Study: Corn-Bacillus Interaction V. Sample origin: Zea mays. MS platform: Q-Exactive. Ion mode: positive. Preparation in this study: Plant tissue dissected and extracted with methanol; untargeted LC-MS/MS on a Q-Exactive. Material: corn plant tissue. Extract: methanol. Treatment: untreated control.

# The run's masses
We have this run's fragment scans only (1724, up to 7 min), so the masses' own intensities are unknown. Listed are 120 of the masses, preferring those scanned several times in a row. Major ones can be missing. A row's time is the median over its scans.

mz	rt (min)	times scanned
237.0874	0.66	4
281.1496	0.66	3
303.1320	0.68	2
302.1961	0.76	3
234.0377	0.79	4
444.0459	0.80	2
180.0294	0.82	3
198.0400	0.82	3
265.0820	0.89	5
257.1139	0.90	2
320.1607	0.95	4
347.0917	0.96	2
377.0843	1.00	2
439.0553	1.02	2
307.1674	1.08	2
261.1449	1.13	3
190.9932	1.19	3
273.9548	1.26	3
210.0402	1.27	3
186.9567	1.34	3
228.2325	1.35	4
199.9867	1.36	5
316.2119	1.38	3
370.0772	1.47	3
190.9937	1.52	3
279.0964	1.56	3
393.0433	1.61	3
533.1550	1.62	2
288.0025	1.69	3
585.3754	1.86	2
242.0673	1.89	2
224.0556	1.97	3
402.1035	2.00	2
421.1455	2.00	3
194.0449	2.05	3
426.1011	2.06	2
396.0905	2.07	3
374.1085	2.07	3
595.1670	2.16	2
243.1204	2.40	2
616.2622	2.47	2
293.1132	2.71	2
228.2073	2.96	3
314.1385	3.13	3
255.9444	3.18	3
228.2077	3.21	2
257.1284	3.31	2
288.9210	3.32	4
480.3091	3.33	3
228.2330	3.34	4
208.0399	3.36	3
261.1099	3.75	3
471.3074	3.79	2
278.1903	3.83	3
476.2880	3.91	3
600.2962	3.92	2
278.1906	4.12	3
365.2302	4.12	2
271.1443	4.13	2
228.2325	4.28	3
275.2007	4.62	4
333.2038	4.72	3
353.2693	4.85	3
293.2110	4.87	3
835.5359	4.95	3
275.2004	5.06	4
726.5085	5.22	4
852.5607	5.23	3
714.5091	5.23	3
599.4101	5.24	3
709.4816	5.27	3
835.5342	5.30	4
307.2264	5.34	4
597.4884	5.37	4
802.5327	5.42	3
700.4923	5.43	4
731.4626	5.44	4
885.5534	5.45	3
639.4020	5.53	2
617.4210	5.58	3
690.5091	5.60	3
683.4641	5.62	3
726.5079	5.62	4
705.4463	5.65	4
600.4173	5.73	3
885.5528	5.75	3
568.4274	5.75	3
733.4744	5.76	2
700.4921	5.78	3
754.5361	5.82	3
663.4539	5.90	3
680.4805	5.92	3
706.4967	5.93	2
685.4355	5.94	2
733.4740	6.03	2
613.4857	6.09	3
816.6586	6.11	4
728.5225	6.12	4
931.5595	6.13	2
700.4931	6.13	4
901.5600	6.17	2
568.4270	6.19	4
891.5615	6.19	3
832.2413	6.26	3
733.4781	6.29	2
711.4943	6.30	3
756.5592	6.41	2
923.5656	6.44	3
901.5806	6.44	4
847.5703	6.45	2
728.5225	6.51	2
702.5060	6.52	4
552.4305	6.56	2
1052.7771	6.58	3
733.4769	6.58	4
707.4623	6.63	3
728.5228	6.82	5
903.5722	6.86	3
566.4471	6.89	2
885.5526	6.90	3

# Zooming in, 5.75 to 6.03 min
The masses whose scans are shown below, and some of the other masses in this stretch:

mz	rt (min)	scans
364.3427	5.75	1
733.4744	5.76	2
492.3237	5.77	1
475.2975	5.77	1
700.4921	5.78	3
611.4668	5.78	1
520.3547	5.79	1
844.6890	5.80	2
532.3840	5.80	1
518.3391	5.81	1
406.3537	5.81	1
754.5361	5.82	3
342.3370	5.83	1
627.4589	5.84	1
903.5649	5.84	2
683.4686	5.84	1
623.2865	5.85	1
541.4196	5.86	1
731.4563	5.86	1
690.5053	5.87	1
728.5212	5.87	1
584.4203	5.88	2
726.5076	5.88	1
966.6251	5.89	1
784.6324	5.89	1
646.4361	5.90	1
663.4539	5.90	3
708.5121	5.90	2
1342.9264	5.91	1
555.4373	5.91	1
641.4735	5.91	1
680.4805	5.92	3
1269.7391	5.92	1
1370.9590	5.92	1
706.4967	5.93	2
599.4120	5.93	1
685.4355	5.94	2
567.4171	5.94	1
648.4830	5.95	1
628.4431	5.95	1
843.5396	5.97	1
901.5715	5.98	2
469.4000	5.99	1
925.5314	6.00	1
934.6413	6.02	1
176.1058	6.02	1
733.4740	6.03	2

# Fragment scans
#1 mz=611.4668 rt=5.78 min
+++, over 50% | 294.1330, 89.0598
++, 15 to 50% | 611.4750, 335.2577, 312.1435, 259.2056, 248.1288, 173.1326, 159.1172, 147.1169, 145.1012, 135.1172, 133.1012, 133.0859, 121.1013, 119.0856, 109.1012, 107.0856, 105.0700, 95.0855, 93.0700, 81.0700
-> Ion formula C39H63O5+; adduct and structure open. This scan alone may not settle the call.
Assigned peaks: 335.2577 = C21H35O3+; 259.2056 = C18H27O+; 173.1326 = C13H17+; 159.1172 = C12H15+; 147.1169 = C11H15+; 145.1012 = C11H13+; 135.1172 = C10H15+; 133.1012 = C10H13+; 121.1013 = C9H13+; 119.0856 = C9H11+; 109.1012 = C8H13+; 107.0856 = C8H11+; 105.0700 = C8H9+; 95.0855 = C7H11+; 93.0700 = C7H9+; 81.0700 = C6H9+

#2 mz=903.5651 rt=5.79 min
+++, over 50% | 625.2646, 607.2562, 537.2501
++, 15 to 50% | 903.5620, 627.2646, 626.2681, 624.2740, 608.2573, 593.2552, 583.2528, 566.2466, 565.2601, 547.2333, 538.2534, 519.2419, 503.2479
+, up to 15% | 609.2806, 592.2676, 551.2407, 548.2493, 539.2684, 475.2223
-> Best ion formula, uncertain: C55H75N4O7+.
Assigned peaks: 903.5620 = precursor; 625.2646 = C35H37N4O7+; 624.2740 = C36H38N3O7+; 609.2806 = C36H39N3O6+•; 607.2562 = C35H35N4O6+; 593.2552 = C37H37O7+; 592.2676 = C37H38NO6+; 583.2528 = C33H35N4O6+; 565.2601 = C36H37O6+; 551.2407 = C35H35O6+; 548.2493 = C31H36N2O7+•; 547.2333 = C33H31N4O4+; 538.2534 = C29H36N3O7+; 537.2501 = C32H33N4O4+; 519.2419 = C32H31N4O3+; 475.2223 = C28H31N2O5+

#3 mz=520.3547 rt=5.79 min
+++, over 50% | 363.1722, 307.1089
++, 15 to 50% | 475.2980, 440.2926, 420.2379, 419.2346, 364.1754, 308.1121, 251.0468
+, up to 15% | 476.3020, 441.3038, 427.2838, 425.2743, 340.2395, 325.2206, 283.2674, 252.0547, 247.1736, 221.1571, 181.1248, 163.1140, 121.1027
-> Best ion formula, uncertain: C30H51NO4P+.
Assigned peaks: 475.2980 = C28H44O4P+ loss of C2H7N; 440.2926 = C24H43NO4P+ loss of C6H8; 419.2346 = C24H36O4P+ loss of C6H15N; 363.1722 = C20H28O4P+ loss of C10H23N; 307.1089 = C16H20O4P+; 252.0547 = C12H13O4P+•; 251.0468 = C12H12O4P+

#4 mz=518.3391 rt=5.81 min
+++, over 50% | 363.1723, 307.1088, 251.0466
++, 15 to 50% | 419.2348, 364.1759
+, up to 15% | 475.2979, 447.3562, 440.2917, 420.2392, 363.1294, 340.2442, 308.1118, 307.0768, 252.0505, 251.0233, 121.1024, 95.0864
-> Best ion formula, uncertain: C30H49NO4P+.
Assigned peaks: 475.2979 = C28H44O4P+ loss of C2H5N; 440.2917 = C24H43NO4P+ loss of C6H6; 419.2348 = C24H36O4P+ loss of C6H13N; 363.1723 = C20H28O4P+ loss of C10H21N; 307.1088 = C16H20O4P+; 251.0466 = C12H12O4P+

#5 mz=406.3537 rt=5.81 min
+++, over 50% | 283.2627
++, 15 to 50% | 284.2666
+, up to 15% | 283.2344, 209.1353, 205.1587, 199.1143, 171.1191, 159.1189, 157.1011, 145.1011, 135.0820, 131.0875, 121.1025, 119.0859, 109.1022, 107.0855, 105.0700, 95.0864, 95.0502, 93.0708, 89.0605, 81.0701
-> Ion formula C22H48NO5+; adduct and structure open. This scan alone may not settle the call. Some main peaks are unassigned, so the spectrum may be mixed.

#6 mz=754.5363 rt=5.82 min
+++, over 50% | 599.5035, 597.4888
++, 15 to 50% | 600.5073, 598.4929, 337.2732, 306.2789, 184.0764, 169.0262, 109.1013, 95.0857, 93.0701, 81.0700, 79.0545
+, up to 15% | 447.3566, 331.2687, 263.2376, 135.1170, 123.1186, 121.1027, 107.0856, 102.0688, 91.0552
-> Ion C42H77NO8P+, likely [M+H]+ of C42H76NO8P; structure open. Class: Glycerophospholipids.
Assigned peaks: 599.5035 = C39H67O4+ loss of C3H10NO4P; 598.4929 = C35H69NO4P+ loss of C7H8O4; 337.2732 = C21H37O3+; 306.2789 = C20H36NO+; 263.2376 = C18H31O+; 184.0764 = C12H10NO+; 169.0262 = C4H10O5P+; 135.1170 = C10H15+; 109.1013 = C8H13+; 107.0856 = C8H11+; 95.0857 = C7H11+; 93.0701 = C7H9+; 91.0552 = C7H7+; 81.0700 = C6H9+; 79.0545 = C6H7+

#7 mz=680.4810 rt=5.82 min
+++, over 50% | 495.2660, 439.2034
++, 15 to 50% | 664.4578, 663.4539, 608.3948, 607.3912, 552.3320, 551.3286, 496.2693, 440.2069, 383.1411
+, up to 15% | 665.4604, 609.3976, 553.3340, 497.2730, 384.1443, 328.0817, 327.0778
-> Likely Tris(2,4-di-tert-butylphenyl)phosphate, CC(C)(C)c1ccc(OP(=O)(Oc2ccc(C(C)(C)C)cc2C(C)(C)C)Oc2ccc(C(C)(C)C)cc2C(C)(C)C)c(C(C)(C)C)c1 (C42H63O4P, [M+NH4]+). Class: Organic phosphoric acids and derivatives.
Assigned peaks: 664.4578 = C42H65O4P+•; 663.4539 = C42H64O4P+ loss of NH3; 607.3912 = C38H56O4P+ loss of C4H11N; 551.3286 = C34H48O4P+ loss of C8H19N; 495.2660 = C30H40O4P+ loss of C12H27N; 439.2034 = C26H32O4P+; 383.1411 = C22H24O4P+; 327.0778 = C18H16O4P+
Chance of each structure for C42H63O4P [M+NH4]+: Tris(2,4-di-tert-butylphenyl)phosphate, CC(C)(C)c1ccc(OP(=O)(Oc2ccc(C(C)(C)C)cc2C(C)(C)C)Oc2ccc(C(C)(C)C)cc2C(C)(C)C)c(C(C)(C)C)c1 0.86; none of these 0.14

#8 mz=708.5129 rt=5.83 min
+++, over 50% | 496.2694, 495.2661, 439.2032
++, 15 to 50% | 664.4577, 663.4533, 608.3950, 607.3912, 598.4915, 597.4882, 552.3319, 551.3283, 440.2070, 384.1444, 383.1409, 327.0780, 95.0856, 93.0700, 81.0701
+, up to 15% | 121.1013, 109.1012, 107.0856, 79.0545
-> Losses from the precursor: C2H7N to 663.4533. Small ions: 121.1013 C9H13+, 109.1012 C8H13+, 107.0856 C8H11+, 95.0856 C7H11+, 93.0700 C7H9+, 81.0701 C6H9+, 79.0545 C6H7+.

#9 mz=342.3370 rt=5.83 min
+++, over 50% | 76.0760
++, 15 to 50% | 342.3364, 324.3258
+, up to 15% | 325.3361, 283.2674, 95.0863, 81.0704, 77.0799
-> [M+H]+ of C21H43NO2; a weak lead is N-(2-hydroxypropyl)octadecanamide, CCCCCCCCCCCCCCCCCC(=O)NCC(C)O or something close to it. Class: Fatty Acyls.
Assigned peaks: 342.3364 = precursor; 324.3258 = C21H42NO+ loss of H2O; 95.0863 = C7H11+; 76.0760 = C3H10NO+

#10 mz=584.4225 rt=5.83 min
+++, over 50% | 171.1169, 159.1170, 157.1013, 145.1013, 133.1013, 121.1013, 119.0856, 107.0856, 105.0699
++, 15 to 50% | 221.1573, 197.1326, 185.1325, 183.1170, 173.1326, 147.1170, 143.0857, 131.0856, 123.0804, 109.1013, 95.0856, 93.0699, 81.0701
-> Small ions: 173.1326 C13H17+, 171.1169 C13H15+, 159.1170 C12H15+, 157.1013 C12H13+, 147.1170 C11H15+, 145.1013 C11H13+, 143.0857 C11H11+, 133.1013 C10H13+, 131.0856 C10H11+, 121.1013 C9H13+, 119.0856 C9H11+, 109.1013 C8H13+, 107.0856 C8H11+, 105.0699 C8H9+, 95.0856 C7H11+, 93.0699 C7H9+, 81.0701 C6H9+.

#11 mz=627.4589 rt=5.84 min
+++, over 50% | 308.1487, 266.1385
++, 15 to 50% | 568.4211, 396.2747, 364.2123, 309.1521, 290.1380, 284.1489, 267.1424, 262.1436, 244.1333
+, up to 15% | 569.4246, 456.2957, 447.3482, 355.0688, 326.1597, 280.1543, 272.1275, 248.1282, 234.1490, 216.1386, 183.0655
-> Best ion formula, uncertain: C34H63N2O8+.
Assigned peaks: 568.4211 = C32H58NO7+ loss of C2H5NO; 456.2957 = C24H42NO7+ loss of C10H21NO; 447.3482 = C28H47O4+ loss of C6H16N2O4; 396.2747 = C22H38NO5+; 326.1597 = C16H24NO6+; 308.1487 = C16H22NO5+; 290.1380 = C16H20NO4+; 284.1489 = C14H22NO5+; 280.1543 = C15H22NO4+; 272.1275 = C16H18NO3+; 266.1385 = C14H20NO4+; 262.1436 = C15H20NO3+; 248.1282 = C14H18NO3+; 244.1333 = C15H18NO2+; 234.1490 = C14H20NO2+; 216.1386 = C14H18NO+; 183.0655 = C9H11O4+

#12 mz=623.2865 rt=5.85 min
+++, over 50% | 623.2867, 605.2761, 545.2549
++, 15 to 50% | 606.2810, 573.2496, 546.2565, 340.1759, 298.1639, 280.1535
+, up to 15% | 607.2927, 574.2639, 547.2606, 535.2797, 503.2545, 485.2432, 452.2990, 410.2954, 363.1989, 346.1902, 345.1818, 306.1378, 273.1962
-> Ion C36H39N4O6+, likely [M+H]+ of C36H38N4O6; structure open. Class: Tetrapyrroles and derivatives.
Assigned peaks: 623.2867 = precursor; 606.2810 = C36H38N4O5+•; 605.2761 = C36H37N4O5+ loss of H2O; 573.2496 = C35H33N4O4+; 545.2549 = C34H33N4O3+ loss of C2H6O3; 503.2545 = C30H35N2O5+ loss of C6H4N2O; 485.2432 = C30H33N2O4+ loss of C6H6N2O2; 346.1902 = C22H24N3O+; 345.1818 = C19H25N2O4+; 340.1759 = C17H26NO6+; 280.1535 = C15H22NO4+; 273.1962 = C17H25N2O+

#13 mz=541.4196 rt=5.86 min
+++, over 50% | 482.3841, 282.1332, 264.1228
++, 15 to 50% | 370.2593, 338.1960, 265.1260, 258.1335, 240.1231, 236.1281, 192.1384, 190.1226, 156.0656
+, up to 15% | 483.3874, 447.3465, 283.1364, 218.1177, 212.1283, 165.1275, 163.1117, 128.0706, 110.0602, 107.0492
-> Tentative formulas, best first: C30H57N2O6+, score 0.08.

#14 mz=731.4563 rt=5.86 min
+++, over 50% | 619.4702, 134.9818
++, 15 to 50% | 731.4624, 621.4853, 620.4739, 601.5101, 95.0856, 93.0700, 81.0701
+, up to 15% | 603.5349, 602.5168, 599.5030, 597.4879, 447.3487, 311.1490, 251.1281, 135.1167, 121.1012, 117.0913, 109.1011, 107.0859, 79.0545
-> Small ions: 135.1167 C10H15+, 121.1012 C9H13+, 109.1011 C8H13+, 107.0859 C8H11+, 95.0856 C7H11+, 93.0700 C7H9+, 81.0701 C6H9+, 79.0545 C6H7+.

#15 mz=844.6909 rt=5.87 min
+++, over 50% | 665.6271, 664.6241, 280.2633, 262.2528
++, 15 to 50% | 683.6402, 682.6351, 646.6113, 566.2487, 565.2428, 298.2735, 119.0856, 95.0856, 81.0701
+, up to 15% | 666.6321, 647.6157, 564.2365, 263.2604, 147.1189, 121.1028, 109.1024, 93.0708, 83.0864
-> Tentatively the lipid HexCer 42:1;O4 (C48H93NO10, [M+H]+).
Assigned peaks: 682.6351 = C42H84NO5+ loss of C6H10O5; 665.6271 = C46H81O2+; 664.6241 = C42H82NO4+ loss of C6H12O6; 647.6157 = C46H79O+; 646.6113 = C42H80NO3+ loss of C6H14O7; 298.2735 = C18H36NO2+; 280.2633 = C18H34NO+; 262.2528 = C18H32N+; 119.0856 = C9H11+; 95.0856 = C7H11+; 93.0708 = C7H9+; 83.0864 = C6H11+; 81.0701 = C6H9+

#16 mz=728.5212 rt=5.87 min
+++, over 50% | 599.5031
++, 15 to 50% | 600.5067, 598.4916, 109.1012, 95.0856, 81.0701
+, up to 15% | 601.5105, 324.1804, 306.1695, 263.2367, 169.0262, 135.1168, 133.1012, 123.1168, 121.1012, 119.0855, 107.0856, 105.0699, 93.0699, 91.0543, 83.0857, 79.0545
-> [M+NH4]+ of C40H71O8P; probably CCCCCC=CCC=CCCCCCCCC(=O)OCC(COP(=O)(O)OC)OC(=O)CCCCCCCC=CCC=CCCCCC or a near isomer.
Assigned peaks: 599.5031 = C39H67O4+; 324.1804 = C17H26NO5+; 306.1695 = C17H24NO4+; 263.2367 = C18H31O+; 169.0262 = C4H10O5P+; 135.1168 = C10H15+; 133.1012 = C10H13+; 123.1168 = C9H15+; 121.1012 = C9H13+; 119.0855 = C9H11+; 109.1012 = C8H13+; 107.0856 = C8H11+; 105.0699 = C8H9+; 95.0856 = C7H11+; 93.0699 = C7H9+; 91.0543 = C7H7+; 83.0857 = C6H11+; 81.0701 = C6H9+; 79.0545 = C6H7+

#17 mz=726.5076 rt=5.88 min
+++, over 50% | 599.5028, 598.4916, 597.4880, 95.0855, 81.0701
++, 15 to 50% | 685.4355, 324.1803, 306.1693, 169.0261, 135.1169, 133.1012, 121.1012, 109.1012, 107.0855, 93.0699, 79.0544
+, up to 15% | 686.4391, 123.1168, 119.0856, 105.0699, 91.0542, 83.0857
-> Ion formula C40H73NO8P+; adduct and structure open. Class: Glycerophospholipids.
Assigned peaks: 599.5028 = C39H67O4+ loss of CH6NO4P; 324.1803 = C17H26NO5+; 306.1693 = C17H24NO4+; 169.0261 = C4H10O5P+; 135.1169 = C10H15+; 133.1012 = C10H13+; 123.1168 = C9H15+; 121.1012 = C9H13+; 119.0856 = C9H11+; 109.1012 = C8H13+; 107.0855 = C8H11+; 105.0699 = C8H9+; 95.0855 = C7H11+; 93.0699 = C7H9+; 91.0542 = C7H7+; 83.0857 = C6H11+; 81.0701 = C6H9+; 79.0544 = C6H7+

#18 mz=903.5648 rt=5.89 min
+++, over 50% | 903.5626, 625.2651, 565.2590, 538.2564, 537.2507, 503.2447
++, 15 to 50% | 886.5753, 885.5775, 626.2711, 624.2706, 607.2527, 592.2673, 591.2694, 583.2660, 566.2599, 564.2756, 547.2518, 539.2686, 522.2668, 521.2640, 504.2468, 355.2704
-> Best ion formula, uncertain: C55H75N4O7+. This scan alone may not settle the call.
Assigned peaks: 903.5626 = precursor; 625.2651 = C35H37N4O7+; 624.2706 = C36H38N3O7+; 607.2527 = C35H35N4O6+; 592.2673 = C37H38NO6+; 591.2694 = C36H37N3O5+•; 583.2660 = C36H39O7+; 565.2590 = C36H37O6+; 564.2756 = C36H38NO5+; 547.2518 = C36H35O5+; 537.2507 = C32H33N4O4+; 521.2640 = C30H37N2O6+; 355.2704 = C18H35N4O3+

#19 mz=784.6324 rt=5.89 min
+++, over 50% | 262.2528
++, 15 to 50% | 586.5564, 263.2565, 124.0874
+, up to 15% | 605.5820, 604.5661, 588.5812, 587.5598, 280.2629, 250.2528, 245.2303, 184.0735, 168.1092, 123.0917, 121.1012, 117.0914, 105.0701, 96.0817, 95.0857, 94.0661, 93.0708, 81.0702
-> Small ions: 123.0917 C7H11N2+, 117.0914 C6H13O2+, 95.0857 C7H11+, 81.0702 C6H9+.

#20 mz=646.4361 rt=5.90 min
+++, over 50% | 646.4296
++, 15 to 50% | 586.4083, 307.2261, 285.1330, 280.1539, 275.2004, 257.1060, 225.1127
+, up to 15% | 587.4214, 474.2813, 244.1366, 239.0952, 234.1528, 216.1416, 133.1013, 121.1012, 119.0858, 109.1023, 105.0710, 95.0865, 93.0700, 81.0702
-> Small ions: 133.1013 C10H13+, 121.1012 C9H13+, 119.0858 C9H11+, 109.1023 C8H13+, 105.0710 C8H9+, 95.0865 C7H11+, 93.0700 C7H9+, 81.0702 C6H9+.

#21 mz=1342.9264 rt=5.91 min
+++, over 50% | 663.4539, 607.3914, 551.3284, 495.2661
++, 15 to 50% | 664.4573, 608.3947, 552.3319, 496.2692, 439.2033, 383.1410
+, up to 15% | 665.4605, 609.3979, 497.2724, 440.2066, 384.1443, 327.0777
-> Comes out with scan 7, and the two masses fit one molecule, C42H63O4P, as [M+NH4]+ there and [2M+NH4]+ here. So this ion is probably C84H130NO8P2+.

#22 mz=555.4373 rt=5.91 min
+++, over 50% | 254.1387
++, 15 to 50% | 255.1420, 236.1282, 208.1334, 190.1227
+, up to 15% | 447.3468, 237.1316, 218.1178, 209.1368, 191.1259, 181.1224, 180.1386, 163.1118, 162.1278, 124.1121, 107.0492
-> Best ion formula, uncertain: C31H59N2O6+.
Assigned peaks: 254.1387 = C13H20NO4+; 236.1282 = C13H18NO3+; 218.1178 = C13H16NO2+; 208.1334 = C12H18NO2+; 190.1227 = C12H16NO+; 181.1224 = C11H17O2+; 163.1118 = C11H15O+; 162.1278 = C11H16N+; 107.0492 = C7H7O+

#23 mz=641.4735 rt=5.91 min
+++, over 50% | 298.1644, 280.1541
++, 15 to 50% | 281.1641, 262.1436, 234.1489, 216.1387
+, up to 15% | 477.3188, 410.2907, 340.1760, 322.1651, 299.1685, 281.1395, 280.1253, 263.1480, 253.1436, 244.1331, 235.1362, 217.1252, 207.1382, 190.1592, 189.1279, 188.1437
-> Best ion formula, uncertain: C35H65N2O8+.
Assigned peaks: 477.3188 = C23H45N2O8+ loss of C12H20; 410.2907 = C23H40NO5+; 340.1760 = C17H26NO6+; 322.1651 = C17H24NO5+; 298.1644 = C15H24NO5+; 281.1641 = C18H21N2O+; 281.1395 = C15H21O5+; 280.1541 = C15H22NO4+; 262.1436 = C15H20NO3+; 253.1436 = C14H21O4+; 244.1331 = C15H18NO2+; 235.1362 = C17H17N+•; 234.1489 = C14H20NO2+; 216.1387 = C14H18NO+; 207.1382 = C13H19O2+; 190.1592 = C13H20N+; 189.1279 = C13H17O+; 188.1437 = C13H18N+

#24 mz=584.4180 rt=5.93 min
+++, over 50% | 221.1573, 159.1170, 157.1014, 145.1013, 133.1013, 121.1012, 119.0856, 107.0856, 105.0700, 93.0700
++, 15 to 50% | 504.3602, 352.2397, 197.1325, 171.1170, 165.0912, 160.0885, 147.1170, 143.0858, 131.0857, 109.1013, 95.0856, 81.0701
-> Small ions: 171.1170 C13H15+, 159.1170 C12H15+, 157.1014 C12H13+, 147.1170 C11H15+, 145.1013 C11H13+, 143.0858 C11H11+, 133.1013 C10H13+, 131.0857 C10H11+, 121.1012 C9H13+, 119.0856 C9H11+, 109.1013 C8H13+, 107.0856 C8H11+, 105.0700 C8H9+, 95.0856 C7H11+, 93.0700 C7H9+, 81.0701 C6H9+. Tentative formulas, best first: C32H58NO8+, score 0.37.

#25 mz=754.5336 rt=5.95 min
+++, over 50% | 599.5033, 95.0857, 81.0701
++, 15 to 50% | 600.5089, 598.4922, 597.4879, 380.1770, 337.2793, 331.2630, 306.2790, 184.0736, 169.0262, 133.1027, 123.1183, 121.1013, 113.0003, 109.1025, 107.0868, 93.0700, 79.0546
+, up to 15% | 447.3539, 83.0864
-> Ion C42H77NO8P+, likely [M+H]+ of C42H76NO8P; structure open. Class: Glycerophospholipids.
Assigned peaks: 599.5033 = C39H67O4+ loss of C3H10NO4P; 598.4922 = C39H66O4+•; 331.2630 = C22H35O2+; 306.2790 = C20H36NO+; 184.0736 = C5H15NO4P+; 169.0262 = C4H10O5P+; 121.1013 = C9H13+; 113.0003 = CH6O4P+; 95.0857 = C7H11+; 93.0700 = C7H9+; 83.0864 = C6H11+; 81.0701 = C6H9+; 79.0546 = C6H7+

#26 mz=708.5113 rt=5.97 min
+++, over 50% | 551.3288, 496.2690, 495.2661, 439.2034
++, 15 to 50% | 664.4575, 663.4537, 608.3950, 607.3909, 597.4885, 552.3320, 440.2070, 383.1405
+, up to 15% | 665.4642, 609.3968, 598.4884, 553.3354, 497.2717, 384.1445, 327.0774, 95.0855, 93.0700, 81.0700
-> Losses from the precursor: C2H7N to 663.4537. Small ions: 95.0855 C7H11+, 93.0700 C7H9+, 81.0700 C6H9+. Tentative formulas, best first: C37H76NO7P2+, score 0.22.

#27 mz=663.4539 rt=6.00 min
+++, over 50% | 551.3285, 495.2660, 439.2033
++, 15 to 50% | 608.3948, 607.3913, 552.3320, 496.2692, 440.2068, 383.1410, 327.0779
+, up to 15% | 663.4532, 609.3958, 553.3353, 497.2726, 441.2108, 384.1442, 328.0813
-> Comes out with scan 7, and together they fit one molecule, C42H63O4P, as [M+NH4]+ there and [M+H]+ here. [M+H]+ of Tris(2,4-di-tert-butylphenyl)phosphate (C42H63O4P); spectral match. CC(C)(C)c1ccc(OP(=O)(Oc2ccc(C(C)(C)C)cc2C(C)(C)C)Oc2ccc(C(C)(C)C)cc2C(C)(C)C)c(C(C)(C)C)c1.
Assigned peaks: 663.4532 = precursor; 607.3913 = C38H56O4P+ loss of C4H8; 551.3285 = C34H48O4P+ loss of C8H16; 495.2660 = C30H40O4P+ loss of C12H24; 439.2033 = C26H32O4P+; 383.1410 = C22H24O4P+; 327.0779 = C18H16O4P+

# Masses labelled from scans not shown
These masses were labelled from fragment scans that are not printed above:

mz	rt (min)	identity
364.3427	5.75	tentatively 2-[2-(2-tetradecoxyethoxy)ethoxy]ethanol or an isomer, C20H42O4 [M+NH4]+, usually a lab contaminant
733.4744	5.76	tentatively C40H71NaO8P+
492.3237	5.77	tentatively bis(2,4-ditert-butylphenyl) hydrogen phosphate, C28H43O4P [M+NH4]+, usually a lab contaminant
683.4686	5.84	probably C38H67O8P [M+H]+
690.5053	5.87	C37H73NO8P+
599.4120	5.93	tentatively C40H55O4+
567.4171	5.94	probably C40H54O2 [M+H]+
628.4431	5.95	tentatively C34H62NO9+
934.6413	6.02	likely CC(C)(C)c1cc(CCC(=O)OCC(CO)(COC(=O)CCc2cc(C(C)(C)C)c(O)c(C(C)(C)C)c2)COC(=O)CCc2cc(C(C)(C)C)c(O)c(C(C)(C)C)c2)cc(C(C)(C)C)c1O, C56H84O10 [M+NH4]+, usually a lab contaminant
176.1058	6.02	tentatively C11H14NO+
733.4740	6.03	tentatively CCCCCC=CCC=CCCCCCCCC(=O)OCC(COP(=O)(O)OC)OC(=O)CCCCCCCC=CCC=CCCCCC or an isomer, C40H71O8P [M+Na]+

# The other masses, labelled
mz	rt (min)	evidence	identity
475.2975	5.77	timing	probably [M+H]+ of the molecule that gives 492.3237 (C28H43O4P), usually a lab contaminant
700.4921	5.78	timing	probably [M+NH4]+ of the molecule that gives 683.4686 (C38H67O8P)
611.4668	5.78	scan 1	probably C39H63O5+
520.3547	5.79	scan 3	tentatively C30H51NO4P+
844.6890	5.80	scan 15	tentatively HexCer 42:1;O4, C48H93NO10 [M+H]+
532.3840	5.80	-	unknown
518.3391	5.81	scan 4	tentatively C30H49NO4P+
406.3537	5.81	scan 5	probably C22H48NO5+ (the spectrum may be mixed)
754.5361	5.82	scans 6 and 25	probably C42H76NO8P [M+H]+
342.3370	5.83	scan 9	tentatively N-(2-hydroxypropyl)octadecanamide or an isomer, C21H43NO2 [M+H]+
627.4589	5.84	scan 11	tentatively C34H63N2O8+
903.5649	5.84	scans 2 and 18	tentatively C55H75N4O7+
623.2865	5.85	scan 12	probably C36H38N4O6 [M+H]+
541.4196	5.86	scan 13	unknown
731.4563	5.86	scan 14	unknown
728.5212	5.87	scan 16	likely CCCCCC=CCC=CCCCCCCCC(=O)OCC(COP(=O)(O)OC)OC(=O)CCCCCCCC=CCC=CCCCCC or an isomer, C40H71O8P [M+NH4]+
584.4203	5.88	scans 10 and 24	unknown
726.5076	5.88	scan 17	C40H73NO8P+
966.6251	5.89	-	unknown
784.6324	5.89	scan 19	unknown
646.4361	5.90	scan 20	unknown
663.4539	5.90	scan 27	putatively Tris(2,4-di-tert-butylphenyl)phosphate, C42H63O4P [M+H]+, usually a lab contaminant
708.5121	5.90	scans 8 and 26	unknown
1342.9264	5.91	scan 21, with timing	probably [2M+NH4]+ of the molecule that gives 663.4539 (putatively Tris(2,4-di-tert-butylphenyl)phosphate), usually a lab contaminant
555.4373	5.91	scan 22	tentatively C31H59N2O6+
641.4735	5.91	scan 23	tentatively C35H65N2O8+
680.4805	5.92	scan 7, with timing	probably [M+NH4]+ of the molecule that gives 663.4539 (putatively Tris(2,4-di-tert-butylphenyl)phosphate), usually a lab contaminant
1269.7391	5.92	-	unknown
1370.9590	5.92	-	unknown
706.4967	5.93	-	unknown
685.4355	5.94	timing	probably [M+Na]+ of the molecule that gives 663.4539 (putatively Tris(2,4-di-tert-butylphenyl)phosphate), usually a lab contaminant
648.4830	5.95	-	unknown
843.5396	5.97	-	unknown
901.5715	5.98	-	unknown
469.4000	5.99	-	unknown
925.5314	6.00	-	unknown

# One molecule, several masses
- At 5.77 min, 2 masses probably come from one molecule, tentatively bis(2,4-ditert-butylphenyl) hydrogen phosphate (C28H43O4P), usually a lab contaminant: 492.3237 [M+NH4]+ and 475.2975 [M+H]+.
- At 5.84 min, 2 masses probably come from one molecule, C38H67O8P: 683.4686 [M+H]+ and 700.4921 [M+NH4]+.
- At 5.90 min, 4 masses probably come from one molecule, putatively Tris(2,4-di-tert-butylphenyl)phosphate (C42H63O4P), usually a lab contaminant: 663.4539 [M+H]+, 685.4355 [M+Na]+, 680.4805 [M+NH4]+ and 1342.9264 [2M+NH4]+.